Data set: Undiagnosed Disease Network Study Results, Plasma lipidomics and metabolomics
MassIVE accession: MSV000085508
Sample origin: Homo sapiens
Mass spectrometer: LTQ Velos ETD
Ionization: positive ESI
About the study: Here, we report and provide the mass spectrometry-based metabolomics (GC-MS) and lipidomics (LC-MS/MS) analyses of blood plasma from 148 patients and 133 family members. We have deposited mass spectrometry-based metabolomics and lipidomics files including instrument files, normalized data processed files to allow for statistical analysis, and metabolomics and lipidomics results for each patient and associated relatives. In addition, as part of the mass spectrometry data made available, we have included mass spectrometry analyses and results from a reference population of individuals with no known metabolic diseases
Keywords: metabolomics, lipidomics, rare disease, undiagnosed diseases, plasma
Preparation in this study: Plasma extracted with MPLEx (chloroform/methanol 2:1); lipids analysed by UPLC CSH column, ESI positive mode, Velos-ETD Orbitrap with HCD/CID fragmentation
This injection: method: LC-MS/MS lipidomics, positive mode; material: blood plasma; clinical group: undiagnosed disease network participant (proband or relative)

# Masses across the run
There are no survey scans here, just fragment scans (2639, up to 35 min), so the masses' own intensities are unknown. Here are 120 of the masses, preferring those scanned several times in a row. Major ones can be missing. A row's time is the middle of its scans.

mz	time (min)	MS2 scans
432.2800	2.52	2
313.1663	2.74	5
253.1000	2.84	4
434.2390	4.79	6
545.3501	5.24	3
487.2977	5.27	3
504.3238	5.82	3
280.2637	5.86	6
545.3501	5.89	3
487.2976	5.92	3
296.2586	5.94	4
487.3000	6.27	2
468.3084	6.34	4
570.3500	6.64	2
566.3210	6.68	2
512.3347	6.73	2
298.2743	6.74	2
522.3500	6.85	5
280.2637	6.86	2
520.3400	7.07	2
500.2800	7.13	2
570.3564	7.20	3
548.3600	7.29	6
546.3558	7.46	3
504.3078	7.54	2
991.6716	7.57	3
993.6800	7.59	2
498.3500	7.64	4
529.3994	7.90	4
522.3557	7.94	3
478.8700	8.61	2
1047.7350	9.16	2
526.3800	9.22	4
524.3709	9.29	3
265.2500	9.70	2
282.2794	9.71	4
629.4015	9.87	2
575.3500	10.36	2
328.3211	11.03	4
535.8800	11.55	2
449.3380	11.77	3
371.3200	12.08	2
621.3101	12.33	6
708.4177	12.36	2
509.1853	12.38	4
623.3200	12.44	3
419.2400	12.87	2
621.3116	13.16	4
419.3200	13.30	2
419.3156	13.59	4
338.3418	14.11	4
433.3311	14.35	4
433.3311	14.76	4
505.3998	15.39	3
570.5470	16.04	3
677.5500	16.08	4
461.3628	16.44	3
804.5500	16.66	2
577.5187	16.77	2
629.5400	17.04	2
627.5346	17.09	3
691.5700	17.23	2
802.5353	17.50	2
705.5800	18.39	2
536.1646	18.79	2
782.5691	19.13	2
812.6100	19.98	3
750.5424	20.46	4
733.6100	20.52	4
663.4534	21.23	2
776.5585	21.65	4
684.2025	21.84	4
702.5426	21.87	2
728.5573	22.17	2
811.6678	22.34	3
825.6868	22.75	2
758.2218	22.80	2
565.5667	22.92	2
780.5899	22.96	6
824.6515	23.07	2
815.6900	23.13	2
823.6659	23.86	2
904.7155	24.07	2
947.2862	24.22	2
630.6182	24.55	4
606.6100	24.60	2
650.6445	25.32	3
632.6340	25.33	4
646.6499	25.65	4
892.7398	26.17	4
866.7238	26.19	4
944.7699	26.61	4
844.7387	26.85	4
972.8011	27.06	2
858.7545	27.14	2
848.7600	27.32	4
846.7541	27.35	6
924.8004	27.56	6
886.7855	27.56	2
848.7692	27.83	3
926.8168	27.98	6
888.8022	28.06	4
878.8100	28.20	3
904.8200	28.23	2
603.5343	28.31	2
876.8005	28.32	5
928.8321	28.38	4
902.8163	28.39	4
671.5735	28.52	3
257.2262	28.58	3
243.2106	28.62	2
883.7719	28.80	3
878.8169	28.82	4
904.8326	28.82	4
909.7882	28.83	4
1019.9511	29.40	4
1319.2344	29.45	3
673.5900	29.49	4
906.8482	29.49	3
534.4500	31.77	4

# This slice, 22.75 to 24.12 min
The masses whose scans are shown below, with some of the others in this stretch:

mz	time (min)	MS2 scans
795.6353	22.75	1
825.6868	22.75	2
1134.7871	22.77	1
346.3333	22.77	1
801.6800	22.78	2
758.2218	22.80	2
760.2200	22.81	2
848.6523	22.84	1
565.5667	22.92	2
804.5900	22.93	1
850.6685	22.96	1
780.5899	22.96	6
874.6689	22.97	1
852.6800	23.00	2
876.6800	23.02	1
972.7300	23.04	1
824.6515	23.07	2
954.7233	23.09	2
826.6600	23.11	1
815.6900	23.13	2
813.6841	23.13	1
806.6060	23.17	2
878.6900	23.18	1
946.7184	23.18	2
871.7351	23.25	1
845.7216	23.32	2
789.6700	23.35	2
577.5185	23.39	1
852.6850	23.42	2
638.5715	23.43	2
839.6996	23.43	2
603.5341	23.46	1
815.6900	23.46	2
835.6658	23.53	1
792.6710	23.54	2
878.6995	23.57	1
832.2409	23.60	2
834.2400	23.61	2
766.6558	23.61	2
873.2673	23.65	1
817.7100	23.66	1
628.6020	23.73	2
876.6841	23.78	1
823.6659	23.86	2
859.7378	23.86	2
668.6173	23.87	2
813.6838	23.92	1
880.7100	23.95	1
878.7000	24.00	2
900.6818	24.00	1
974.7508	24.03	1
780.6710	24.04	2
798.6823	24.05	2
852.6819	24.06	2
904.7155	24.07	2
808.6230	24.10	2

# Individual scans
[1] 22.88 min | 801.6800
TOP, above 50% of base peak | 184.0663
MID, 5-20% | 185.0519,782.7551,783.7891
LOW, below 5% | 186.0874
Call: Ion formula probably C46H94N2O6P+. Another ion of the same compound would help confirm this.

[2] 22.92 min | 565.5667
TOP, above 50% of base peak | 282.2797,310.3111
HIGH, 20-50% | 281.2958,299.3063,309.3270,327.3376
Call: [M+H]+ of C36H72N2O2; probably N-[2-(hexadecanoylamino)ethyl]octadecanamide, CCCCCCCCCCCCCCCCCC(=O)NCCNC(=O)CCCCCCCCCCCCCCC or a near isomer. Class: Fatty Acyls.
Peaks:
- 281.2958 C18H37N2+
- 282.2797 C18H36NO+
- 299.3063 C18H39N2O+
- 309.3270 C20H41N2+
- 310.3111 C20H40NO+
- 327.3376 C20H43N2O+

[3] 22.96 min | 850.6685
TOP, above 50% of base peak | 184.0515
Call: Ion formula probably C50H93NO7P+. This scan alone may not settle the call.

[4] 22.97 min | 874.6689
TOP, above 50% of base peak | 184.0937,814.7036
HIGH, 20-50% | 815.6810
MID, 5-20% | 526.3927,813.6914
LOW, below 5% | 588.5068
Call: Ion formula probably C52H93NO7P+. This scan alone may not settle the call.

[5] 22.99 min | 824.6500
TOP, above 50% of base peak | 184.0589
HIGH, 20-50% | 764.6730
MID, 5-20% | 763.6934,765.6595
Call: Ion formula probably C48H91NO7P+. This scan alone may not settle the call.

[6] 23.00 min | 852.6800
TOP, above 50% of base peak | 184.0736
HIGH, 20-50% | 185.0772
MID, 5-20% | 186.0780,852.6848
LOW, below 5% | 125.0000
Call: [M+H]+ of PC O-42:4, C50H94NO7P (rule-based lipid annotation).
Peaks:
- 184.0736 C5H15NO4P+
- 852.6848 precursor

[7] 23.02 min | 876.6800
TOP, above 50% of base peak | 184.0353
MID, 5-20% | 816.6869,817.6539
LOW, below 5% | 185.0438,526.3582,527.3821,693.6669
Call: Ion formula probably C52H95NO7P+. This scan alone may not settle the call.

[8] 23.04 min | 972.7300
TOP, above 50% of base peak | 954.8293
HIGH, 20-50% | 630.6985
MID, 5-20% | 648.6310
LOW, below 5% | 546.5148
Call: Ion formula probably C54H102NO13+. This scan alone may not settle the call. Much of the strong signal is not assigned to this ion.

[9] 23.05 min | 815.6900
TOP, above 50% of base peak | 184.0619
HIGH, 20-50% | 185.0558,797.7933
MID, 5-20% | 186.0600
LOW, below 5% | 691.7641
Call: Ion formula probably C47H94N2O6P+. What was isolated is the M+2 isotope of that ion.

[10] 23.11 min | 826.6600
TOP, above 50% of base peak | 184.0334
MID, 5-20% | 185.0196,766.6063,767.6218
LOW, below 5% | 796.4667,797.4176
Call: Ion formula probably C48H91NO7P+. What was isolated is the M+2 isotope of that ion.

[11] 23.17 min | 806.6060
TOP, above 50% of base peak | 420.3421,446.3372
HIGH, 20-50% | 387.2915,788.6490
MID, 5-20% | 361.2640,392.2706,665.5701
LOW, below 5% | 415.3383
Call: The ion is C47H85NO7P+. This scan alone may not settle the call.

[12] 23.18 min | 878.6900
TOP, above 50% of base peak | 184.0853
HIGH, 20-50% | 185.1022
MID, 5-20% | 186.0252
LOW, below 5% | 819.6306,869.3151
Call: Ion formula probably C52H95NO7P+. What was isolated is the M+2 isotope of that ion.

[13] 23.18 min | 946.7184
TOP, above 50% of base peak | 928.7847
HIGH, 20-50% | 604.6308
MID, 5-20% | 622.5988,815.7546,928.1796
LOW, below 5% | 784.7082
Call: The ion is C52H100NO13+. This scan alone may not settle the call. Much of the strong signal is not assigned to this ion.

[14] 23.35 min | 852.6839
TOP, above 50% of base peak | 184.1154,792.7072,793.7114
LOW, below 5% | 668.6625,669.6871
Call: Ion formula probably C50H95NO7P+. This scan alone may not settle the call.

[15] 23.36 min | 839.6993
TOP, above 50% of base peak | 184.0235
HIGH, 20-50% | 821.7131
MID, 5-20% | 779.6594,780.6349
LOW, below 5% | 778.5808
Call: Ion formula probably C49H96N2O6P+. This scan alone may not settle the call.

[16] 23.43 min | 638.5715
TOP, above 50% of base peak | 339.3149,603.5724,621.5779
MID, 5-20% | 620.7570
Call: Likely inorganic or metal-containing ion.

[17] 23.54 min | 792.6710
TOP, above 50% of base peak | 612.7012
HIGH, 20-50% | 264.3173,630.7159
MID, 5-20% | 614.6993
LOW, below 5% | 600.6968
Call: The ion is C48H90NO7+. This scan alone may not settle the call. Much of the strong signal is not assigned to this ion.

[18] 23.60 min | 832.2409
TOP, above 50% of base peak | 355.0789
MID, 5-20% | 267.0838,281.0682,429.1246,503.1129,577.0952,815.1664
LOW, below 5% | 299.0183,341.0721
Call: Likely siloxane background ion. This scan alone may not settle the call.

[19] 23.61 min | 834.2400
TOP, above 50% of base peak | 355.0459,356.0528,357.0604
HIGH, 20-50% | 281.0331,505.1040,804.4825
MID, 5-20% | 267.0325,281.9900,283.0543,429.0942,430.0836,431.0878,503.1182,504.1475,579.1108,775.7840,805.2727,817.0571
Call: Likely siloxane background ion. This scan alone may not settle the call.

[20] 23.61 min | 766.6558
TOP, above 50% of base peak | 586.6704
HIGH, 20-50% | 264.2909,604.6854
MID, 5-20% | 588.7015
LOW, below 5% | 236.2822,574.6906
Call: The ion is C46H88NO7+. This scan alone may not settle the call. Much of the strong signal is not assigned to this ion.

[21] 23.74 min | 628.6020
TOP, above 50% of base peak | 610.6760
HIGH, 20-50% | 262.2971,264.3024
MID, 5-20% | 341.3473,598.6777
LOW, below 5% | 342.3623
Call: The ion is C42H78NO2+. This scan alone may not settle the call. Much of the strong signal is not assigned to this ion.

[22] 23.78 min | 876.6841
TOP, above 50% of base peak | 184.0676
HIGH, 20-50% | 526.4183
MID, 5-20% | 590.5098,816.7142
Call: Ion formula probably C52H95NO7P+. Much of the strong signal is not assigned to this ion.

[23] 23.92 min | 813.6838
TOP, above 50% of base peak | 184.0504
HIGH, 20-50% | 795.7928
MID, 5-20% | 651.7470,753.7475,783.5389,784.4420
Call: Probably SM 42:2;O2, C47H93N2O6P, as [M+H]+. This scan alone may not settle the call.

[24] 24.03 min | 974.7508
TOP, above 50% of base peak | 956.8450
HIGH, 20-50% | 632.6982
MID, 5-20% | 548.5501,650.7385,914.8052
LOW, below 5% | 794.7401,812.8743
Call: Ion formula probably C54H104NO13+. This scan alone may not settle the call. Much of the strong signal is not assigned to this ion.

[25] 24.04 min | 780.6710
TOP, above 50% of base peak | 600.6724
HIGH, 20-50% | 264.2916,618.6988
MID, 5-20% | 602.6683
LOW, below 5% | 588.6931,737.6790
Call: The ion is C47H90NO7+. This scan alone may not settle the call.

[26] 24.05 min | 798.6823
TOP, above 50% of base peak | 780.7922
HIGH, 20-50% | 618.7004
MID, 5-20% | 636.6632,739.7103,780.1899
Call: The ion is C47H92NO8+. This scan alone may not settle the call. Much of the strong signal is not assigned to this ion.

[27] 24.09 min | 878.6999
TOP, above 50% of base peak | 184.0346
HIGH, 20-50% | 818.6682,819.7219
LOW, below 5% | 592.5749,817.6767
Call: Ion formula probably C52H97NO7P+. This scan alone may not settle the call. Much of the strong signal is not assigned to this ion.

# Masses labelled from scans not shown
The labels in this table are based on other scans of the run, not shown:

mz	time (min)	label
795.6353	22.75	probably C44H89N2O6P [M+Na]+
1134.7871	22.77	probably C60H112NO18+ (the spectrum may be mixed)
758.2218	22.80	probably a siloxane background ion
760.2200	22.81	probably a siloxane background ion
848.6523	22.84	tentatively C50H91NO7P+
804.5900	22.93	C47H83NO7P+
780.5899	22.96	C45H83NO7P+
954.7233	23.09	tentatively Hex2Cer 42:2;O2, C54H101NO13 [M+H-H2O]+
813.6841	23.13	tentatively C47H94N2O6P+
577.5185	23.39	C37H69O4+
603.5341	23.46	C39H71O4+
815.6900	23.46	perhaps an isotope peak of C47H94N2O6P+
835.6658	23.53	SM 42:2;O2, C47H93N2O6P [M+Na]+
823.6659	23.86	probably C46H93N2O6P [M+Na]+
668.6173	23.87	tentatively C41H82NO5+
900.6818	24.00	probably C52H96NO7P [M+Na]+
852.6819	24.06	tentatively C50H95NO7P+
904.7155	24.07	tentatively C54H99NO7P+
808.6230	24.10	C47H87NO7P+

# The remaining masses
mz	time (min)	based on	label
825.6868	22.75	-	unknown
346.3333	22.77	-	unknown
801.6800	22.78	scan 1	tentatively C46H94N2O6P+
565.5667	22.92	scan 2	likely N-[2-(hexadecanoylamino)ethyl]octadecanamide or an isomer, C36H72N2O2 [M+H]+, usually a lab contaminant
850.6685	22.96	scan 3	tentatively C50H93NO7P+
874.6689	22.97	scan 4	tentatively C52H93NO7P+
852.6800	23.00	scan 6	PC O-42:4, C50H94NO7P [M+H]+
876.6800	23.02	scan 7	tentatively C52H95NO7P+
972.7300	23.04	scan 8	tentatively C54H102NO13+ (the spectrum may be mixed)
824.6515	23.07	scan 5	tentatively C48H91NO7P+
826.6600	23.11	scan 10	perhaps an isotope peak of C48H91NO7P+
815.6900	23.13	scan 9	perhaps an isotope peak of C47H94N2O6P+
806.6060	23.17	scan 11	probably C47H85NO7P+
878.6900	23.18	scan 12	perhaps an isotope peak of C52H95NO7P+
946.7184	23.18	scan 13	probably C52H100NO13+ (the spectrum may be mixed)
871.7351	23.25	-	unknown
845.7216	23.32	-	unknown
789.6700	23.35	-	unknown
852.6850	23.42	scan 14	tentatively C50H95NO7P+
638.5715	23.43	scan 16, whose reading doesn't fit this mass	unknown
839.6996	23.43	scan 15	tentatively C49H96N2O6P+
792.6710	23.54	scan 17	probably C48H90NO7+ (the spectrum may be mixed)
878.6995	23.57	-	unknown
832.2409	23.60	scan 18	probably a siloxane background ion
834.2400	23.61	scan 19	probably a siloxane background ion
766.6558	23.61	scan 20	probably C46H88NO7+ (the spectrum may be mixed)
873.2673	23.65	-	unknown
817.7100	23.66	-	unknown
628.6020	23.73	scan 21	probably C42H78NO2+ (the spectrum may be mixed)
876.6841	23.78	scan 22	tentatively C52H95NO7P+ (the spectrum may be mixed)
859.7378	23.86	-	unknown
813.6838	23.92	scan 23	likely SM 42:2;O2, C47H93N2O6P [M+H]+
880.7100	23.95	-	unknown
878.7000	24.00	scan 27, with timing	probably [M+H]+ of the molecule that gives 900.6818 (C52H96NO7P)
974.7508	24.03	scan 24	tentatively C54H104NO13+ (the spectrum may be mixed)
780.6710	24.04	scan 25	probably C47H90NO7+
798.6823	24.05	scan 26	probably C47H92NO8+ (the spectrum may be mixed)

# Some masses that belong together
- At 24.00 min, 2 masses probably come from one molecule, C52H96NO7P: 900.6818 [M+Na]+ and 878.7000 [M+H]+.